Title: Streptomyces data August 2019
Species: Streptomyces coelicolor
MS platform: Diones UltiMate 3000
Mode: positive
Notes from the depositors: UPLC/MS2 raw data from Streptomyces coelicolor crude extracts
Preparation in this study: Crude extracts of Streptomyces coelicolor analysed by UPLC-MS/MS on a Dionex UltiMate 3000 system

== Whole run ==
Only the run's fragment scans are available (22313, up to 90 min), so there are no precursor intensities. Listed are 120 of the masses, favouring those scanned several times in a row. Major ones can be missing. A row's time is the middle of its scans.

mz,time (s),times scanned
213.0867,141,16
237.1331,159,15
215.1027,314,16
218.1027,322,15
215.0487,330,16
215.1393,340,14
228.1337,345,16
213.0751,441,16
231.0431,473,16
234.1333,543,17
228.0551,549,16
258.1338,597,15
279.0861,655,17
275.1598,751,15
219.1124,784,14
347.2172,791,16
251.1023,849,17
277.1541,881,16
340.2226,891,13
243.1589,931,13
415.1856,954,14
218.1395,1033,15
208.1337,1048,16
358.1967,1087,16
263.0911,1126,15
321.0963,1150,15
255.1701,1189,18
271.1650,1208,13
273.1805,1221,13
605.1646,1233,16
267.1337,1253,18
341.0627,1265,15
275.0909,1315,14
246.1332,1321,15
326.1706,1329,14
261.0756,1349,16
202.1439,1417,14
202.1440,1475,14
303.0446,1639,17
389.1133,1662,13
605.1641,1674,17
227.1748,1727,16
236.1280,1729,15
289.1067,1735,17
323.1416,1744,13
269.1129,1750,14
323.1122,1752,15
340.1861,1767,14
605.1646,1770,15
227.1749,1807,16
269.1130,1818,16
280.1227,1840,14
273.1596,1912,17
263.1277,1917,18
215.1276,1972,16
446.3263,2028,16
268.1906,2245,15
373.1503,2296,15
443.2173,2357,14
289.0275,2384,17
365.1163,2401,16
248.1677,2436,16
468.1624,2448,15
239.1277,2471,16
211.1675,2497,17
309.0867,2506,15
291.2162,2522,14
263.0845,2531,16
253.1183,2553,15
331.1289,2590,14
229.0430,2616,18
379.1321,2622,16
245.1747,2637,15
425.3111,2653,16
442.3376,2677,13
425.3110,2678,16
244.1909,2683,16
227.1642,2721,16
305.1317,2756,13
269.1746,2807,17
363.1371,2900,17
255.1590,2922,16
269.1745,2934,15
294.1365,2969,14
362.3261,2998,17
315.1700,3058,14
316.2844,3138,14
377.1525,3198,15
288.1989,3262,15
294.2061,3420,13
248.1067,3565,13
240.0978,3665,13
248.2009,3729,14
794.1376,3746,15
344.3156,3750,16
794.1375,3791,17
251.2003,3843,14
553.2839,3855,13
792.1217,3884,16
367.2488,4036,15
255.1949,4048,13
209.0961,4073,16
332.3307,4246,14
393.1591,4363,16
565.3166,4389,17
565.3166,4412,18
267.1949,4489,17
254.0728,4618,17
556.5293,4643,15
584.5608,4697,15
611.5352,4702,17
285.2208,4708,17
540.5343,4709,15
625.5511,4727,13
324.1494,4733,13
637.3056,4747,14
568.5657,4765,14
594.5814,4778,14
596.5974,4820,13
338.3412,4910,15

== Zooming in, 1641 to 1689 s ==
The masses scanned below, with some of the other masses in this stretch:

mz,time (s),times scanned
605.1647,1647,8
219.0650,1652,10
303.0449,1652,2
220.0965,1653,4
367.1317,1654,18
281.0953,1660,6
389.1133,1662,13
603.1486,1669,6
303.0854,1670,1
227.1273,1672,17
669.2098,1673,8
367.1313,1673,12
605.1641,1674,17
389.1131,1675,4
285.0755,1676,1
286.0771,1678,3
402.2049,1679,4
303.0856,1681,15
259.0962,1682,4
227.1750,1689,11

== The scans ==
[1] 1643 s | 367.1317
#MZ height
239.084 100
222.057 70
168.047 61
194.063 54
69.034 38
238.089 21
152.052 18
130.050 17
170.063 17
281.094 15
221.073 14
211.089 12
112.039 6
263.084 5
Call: Ion C17H23N2O5S+, likely [M+H]+ of C17H22N2O5S; structure open. Estimated probability 0.93. Likely class: Carboxylic acids and derivatives.

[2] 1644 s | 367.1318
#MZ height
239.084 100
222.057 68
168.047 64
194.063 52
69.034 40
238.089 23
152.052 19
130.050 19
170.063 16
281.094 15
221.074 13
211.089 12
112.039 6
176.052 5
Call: Ion C17H23N2O5S+, likely [M+H]+ of C17H22N2O5S; structure open. Estimated probability 0.93. Likely class: Carboxylic acids and derivatives.

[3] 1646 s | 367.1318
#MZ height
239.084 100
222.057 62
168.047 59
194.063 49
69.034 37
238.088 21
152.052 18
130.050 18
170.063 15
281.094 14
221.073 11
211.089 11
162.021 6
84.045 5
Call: Ion C17H23N2O5S+, likely [M+H]+ of C17H22N2O5S; structure open. Estimated probability 0.93. Likely class: Carboxylic acids and derivatives.

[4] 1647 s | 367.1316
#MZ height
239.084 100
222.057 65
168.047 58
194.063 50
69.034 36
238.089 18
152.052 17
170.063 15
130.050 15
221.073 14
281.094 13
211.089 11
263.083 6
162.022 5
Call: Ion C17H23N2O5S+, likely [M+H]+ of C17H22N2O5S; structure open. Estimated probability 0.93. Likely class: Carboxylic acids and derivatives.

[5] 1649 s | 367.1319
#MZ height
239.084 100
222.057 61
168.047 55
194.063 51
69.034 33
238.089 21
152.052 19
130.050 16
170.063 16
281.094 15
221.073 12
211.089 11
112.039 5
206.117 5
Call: Ion C17H23N2O5S+, likely [M+H]+ of C17H22N2O5S; structure open. Estimated probability 0.93. Likely class: Carboxylic acids and derivatives.

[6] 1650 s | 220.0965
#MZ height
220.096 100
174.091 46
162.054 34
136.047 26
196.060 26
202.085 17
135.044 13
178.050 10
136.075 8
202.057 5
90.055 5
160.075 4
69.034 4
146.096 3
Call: The ion is C12H14NO3+. Estimated probability 1.00.

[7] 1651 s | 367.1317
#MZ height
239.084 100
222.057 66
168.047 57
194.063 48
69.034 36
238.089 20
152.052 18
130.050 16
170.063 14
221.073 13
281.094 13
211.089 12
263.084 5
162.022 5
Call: Ion C17H23N2O5S+, likely [M+H]+ of C17H22N2O5S; structure open. Estimated probability 0.93. Likely class: Carboxylic acids and derivatives.

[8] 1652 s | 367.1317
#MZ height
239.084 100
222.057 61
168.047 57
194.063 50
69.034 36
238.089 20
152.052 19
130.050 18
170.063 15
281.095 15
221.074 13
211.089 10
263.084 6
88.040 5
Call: Ion C17H23N2O5S+, likely [M+H]+ of C17H22N2O5S; structure open. Estimated probability 0.93. Likely class: Carboxylic acids and derivatives.

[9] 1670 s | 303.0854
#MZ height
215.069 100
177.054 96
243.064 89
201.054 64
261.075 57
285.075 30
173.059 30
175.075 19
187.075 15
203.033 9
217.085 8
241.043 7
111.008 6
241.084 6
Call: Ion C16H15O6+, likely [M+H]+ of C16H14O6; structure open. Estimated probability 1.00.
Structure candidates for C16H14O6 [M+H]+, most likely first: EM18, CC1(O)CC(=O)c2c(O)cccc2C1c1cc(=O)cc(O)o1 0.24 | CC1(O)CC(=O)c2c(Cc3cc(O)cc(=O)o3)cccc2O1 0.16 | other 0.60

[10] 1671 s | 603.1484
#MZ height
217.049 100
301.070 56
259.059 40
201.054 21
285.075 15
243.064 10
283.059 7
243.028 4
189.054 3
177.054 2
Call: Ion formula probably C32H27O12+. Estimated probability 0.61.

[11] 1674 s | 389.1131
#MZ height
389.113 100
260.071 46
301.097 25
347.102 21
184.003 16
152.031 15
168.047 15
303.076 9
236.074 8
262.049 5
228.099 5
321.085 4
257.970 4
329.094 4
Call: Ion formula probably C17H22N2NaO5S+. Estimated probability 0.53.

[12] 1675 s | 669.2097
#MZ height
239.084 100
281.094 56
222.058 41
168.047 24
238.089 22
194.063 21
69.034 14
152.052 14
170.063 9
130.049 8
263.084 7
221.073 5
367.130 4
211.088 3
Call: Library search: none. Formula: undetermined. Small ions: 130.049 C5H8NO3+, 69.034 C4H5O+.

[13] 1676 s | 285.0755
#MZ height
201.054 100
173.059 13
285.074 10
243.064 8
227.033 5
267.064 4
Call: The ion is C16H13O5+. Estimated probability 1.00.

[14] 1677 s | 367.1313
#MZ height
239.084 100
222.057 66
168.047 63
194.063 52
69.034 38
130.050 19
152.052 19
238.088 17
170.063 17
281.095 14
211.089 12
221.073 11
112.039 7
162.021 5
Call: Ion C17H23N2O5S+, likely [M+H]+ of C17H22N2O5S; structure open. Estimated probability 0.93. Likely class: Carboxylic acids and derivatives.

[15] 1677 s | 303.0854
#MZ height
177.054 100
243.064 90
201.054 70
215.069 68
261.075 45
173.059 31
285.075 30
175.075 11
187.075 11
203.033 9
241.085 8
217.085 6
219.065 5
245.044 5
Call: Ion C16H15O6+, likely [M+H]+ of C16H14O6; structure open. Estimated probability 1.00.
Structure candidates for C16H14O6 [M+H]+, most likely first: EM18, CC1(O)CC(=O)c2c(O)cccc2C1c1cc(=O)cc(O)o1 0.24 | CC1(O)CC(=O)c2c(Cc3cc(O)cc(=O)o3)cccc2O1 0.16 | other 0.60

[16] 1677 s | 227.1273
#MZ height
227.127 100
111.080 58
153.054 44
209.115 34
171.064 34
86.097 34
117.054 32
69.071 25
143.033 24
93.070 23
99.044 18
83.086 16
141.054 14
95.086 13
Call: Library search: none. Formula: undetermined. Losses from the precursor: C4H8 to 171.064, C5H8O4 to 95.086. Small ions: 117.054 C5H9O3+, 99.044 C5H7O2+, 93.070 C7H9+, 86.097 C5H12N+, 69.071 C5H9+. Possible markers: 86.097 (leucine or isoleucine immonium).

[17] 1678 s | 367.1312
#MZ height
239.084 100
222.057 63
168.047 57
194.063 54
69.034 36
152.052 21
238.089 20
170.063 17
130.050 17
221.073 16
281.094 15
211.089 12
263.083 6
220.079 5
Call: Ion C17H23N2O5S+, likely [M+H]+ of C17H22N2O5S; structure open. Estimated probability 0.93. Likely class: Carboxylic acids and derivatives.

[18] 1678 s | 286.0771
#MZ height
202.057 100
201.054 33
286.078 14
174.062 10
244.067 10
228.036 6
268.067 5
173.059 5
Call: Ion formula probably C12H13N3NaO4+. Estimated probability 0.62.

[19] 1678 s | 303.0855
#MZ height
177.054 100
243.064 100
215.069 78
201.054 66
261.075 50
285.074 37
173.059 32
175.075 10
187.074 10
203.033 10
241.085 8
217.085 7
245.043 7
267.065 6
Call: Ion C16H15O6+, likely [M+H]+ of C16H14O6; structure open. Estimated probability 1.00.
Structure candidates for C16H14O6 [M+H]+, most likely first: EM18, CC1(O)CC(=O)c2c(O)cccc2C1c1cc(=O)cc(O)o1 0.24 | CC1(O)CC(=O)c2c(Cc3cc(O)cc(=O)o3)cccc2O1 0.16 | other 0.60

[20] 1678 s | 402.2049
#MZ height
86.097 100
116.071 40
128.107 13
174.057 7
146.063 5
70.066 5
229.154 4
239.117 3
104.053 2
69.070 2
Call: Ion C18H32N3O5S+, likely [M+H]+ of C18H31N3O5S; structure open. Estimated probability 0.96. Likely class: Carboxylic acids and derivatives.
Structure candidates for C18H31N3O5S [M+H]+, most likely first: CCC(C)C(NC(=O)C(CCSC)NC(C)=O)C(=O)N1CCCC1C(=O)O (in silico) 0.20 | CSCCC(NC(C)=O)C(=O)NC(CC(C)C)C(=O)N1CCCC1C(=O)O (in silico) 0.03 | other 0.77

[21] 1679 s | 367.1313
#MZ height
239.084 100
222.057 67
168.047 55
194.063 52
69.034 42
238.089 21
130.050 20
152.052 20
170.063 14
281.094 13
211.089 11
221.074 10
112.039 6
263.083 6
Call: Ion C17H23N2O5S+, likely [M+H]+ of C17H22N2O5S; structure open. Estimated probability 0.93. Likely class: Carboxylic acids and derivatives.

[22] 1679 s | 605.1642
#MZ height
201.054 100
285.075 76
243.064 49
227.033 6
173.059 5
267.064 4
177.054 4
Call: Ion formula probably C32H29O12+. Estimated probability 0.80.

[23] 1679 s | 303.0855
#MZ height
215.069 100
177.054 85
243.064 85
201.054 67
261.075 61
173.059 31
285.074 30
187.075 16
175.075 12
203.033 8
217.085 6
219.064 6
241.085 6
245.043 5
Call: Ion C16H15O6+, likely [M+H]+ of C16H14O6; structure open. Estimated probability 1.00.
Structure candidates for C16H14O6 [M+H]+, most likely first: EM18, CC1(O)CC(=O)c2c(O)cccc2C1c1cc(=O)cc(O)o1 0.24 | CC1(O)CC(=O)c2c(Cc3cc(O)cc(=O)o3)cccc2O1 0.16 | other 0.60

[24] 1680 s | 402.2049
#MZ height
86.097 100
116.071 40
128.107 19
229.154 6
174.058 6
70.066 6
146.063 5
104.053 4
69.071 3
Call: Ion C18H32N3O5S+, likely [M+H]+ of C18H31N3O5S; structure open. Estimated probability 0.96. Likely class: Carboxylic acids and derivatives.
Structure candidates for C18H31N3O5S [M+H]+, most likely first: CCC(C)C(NC(=O)C(CCSC)NC(C)=O)C(=O)N1CCCC1C(=O)O (in silico) 0.20 | CSCCC(NC(C)=O)C(=O)NC(CC(C)C)C(=O)N1CCCC1C(=O)O (in silico) 0.03 | other 0.77

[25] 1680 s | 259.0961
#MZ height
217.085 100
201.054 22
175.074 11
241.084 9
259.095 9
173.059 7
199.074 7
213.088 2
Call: The ion is C15H15O4+. Estimated probability 0.97.

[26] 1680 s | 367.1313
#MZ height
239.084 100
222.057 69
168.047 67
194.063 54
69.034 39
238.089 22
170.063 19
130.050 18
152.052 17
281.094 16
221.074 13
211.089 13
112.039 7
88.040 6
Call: Ion C17H23N2O5S+, likely [M+H]+ of C17H22N2O5S; structure open. Estimated probability 0.93. Likely class: Carboxylic acids and derivatives.

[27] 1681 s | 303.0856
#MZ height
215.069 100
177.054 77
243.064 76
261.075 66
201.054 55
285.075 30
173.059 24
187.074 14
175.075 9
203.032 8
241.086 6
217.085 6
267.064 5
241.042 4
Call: Ion C16H15O6+, likely [M+H]+ of C16H14O6; structure open. Estimated probability 1.00.
Structure candidates for C16H14O6 [M+H]+, most likely first: EM18, CC1(O)CC(=O)c2c(O)cccc2C1c1cc(=O)cc(O)o1 0.24 | CC1(O)CC(=O)c2c(Cc3cc(O)cc(=O)o3)cccc2O1 0.16 | other 0.60

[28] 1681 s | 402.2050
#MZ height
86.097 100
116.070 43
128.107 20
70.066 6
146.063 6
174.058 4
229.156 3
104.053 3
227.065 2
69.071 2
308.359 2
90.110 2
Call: Ion C18H32N3O5S+, likely [M+H]+ of C18H31N3O5S; structure open. Estimated probability 0.96. Likely class: Carboxylic acids and derivatives.
Structure candidates for C18H31N3O5S [M+H]+, most likely first: CCC(C)C(NC(=O)C(CCSC)NC(C)=O)C(=O)N1CCCC1C(=O)O (in silico) 0.20 | CSCCC(NC(C)=O)C(=O)NC(CC(C)C)C(=O)N1CCCC1C(=O)O (in silico) 0.03 | other 0.77

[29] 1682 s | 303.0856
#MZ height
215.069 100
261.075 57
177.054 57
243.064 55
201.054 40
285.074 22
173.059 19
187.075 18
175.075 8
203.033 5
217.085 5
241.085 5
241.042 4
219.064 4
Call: Ion C16H15O6+, likely [M+H]+ of C16H14O6; structure open. Estimated probability 1.00.
Structure candidates for C16H14O6 [M+H]+, most likely first: EM18, CC1(O)CC(=O)c2c(O)cccc2C1c1cc(=O)cc(O)o1 0.24 | CC1(O)CC(=O)c2c(Cc3cc(O)cc(=O)o3)cccc2O1 0.16 | other 0.60

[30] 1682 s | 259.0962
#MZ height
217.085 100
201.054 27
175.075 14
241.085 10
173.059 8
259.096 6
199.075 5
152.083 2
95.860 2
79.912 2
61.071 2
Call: Ion C15H15O4+, likely [M+H]+ of C15H14O4; structure open. Estimated probability 0.91.

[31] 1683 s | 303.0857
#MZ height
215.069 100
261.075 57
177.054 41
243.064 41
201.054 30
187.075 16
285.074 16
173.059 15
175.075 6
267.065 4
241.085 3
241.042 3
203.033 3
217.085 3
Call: Ion C16H15O6+, likely [M+H]+ of C16H14O6; structure open. Estimated probability 1.00.
Structure candidates for C16H14O6 [M+H]+, most likely first: EM18, CC1(O)CC(=O)c2c(O)cccc2C1c1cc(=O)cc(O)o1 0.24 | CC1(O)CC(=O)c2c(Cc3cc(O)cc(=O)o3)cccc2O1 0.16 | other 0.60

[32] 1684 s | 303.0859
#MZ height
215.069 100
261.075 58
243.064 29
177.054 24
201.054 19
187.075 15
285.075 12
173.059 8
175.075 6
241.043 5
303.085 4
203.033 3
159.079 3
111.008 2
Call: Ion C16H15O6+, likely [M+H]+ of C16H14O6; structure open. Estimated probability 1.00.
Structure candidates for C16H14O6 [M+H]+, most likely first: EM18, CC1(O)CC(=O)c2c(O)cccc2C1c1cc(=O)cc(O)o1 0.24 | CC1(O)CC(=O)c2c(Cc3cc(O)cc(=O)o3)cccc2O1 0.16 | other 0.60

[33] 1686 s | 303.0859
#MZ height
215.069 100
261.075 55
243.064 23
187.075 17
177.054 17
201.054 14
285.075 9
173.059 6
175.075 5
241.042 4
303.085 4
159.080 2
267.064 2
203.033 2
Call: Ion C16H15O6+, likely [M+H]+ of C16H14O6; structure open. Estimated probability 0.95.

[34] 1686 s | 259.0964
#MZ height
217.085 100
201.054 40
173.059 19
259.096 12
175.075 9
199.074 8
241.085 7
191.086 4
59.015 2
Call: Ion C15H15O4+, likely [M+H]+ of C15H14O4; structure open. Estimated probability 0.92.
Structure candidates for C15H14O4 [M+H]+, most likely first: CC(=O)CC(=O)Cc1cccc2oc(C)cc(=O)c12 (in silico) 0.16 | other 0.84

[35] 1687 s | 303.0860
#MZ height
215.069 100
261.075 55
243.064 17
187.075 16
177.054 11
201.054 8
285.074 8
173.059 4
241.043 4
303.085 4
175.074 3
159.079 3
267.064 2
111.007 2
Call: Ion C16H15O6+, likely [M+H]+ of C16H14O6; structure open. Estimated probability 0.96.

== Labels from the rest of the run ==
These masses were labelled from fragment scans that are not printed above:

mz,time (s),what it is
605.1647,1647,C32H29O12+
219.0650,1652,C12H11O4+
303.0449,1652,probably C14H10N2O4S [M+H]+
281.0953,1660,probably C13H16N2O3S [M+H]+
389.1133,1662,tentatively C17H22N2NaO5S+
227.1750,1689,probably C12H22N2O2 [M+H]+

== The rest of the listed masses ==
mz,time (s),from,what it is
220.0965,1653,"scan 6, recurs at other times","C12H14NO3+ (perhaps background, or a peak's tail)"
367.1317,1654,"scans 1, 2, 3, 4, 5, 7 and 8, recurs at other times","probably C17H22N2O5S [M+H]+ (perhaps background, or a peak's tail)"
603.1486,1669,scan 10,tentatively C32H27O12+
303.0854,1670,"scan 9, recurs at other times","probably C16H14O6 [M+H]+ (perhaps background, or a peak's tail)"
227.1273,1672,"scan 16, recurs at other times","no label (perhaps background, or a peak's tail)"
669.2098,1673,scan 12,no label
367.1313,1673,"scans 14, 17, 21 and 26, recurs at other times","probably C17H22N2O5S [M+H]+ (perhaps background, or a peak's tail)"
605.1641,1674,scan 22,tentatively C32H29O12+
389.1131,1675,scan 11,tentatively C17H22N2NaO5S+
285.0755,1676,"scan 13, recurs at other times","C16H13O5+ (perhaps background, or a peak's tail)"
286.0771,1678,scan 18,tentatively C12H13N3NaO4+
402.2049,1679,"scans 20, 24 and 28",probably C18H31N3O5S [M+H]+
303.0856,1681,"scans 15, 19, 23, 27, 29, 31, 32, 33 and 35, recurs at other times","probably C16H14O6 [M+H]+ (perhaps background, or a peak's tail)"
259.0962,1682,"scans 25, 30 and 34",probably C15H14O4 [M+H]+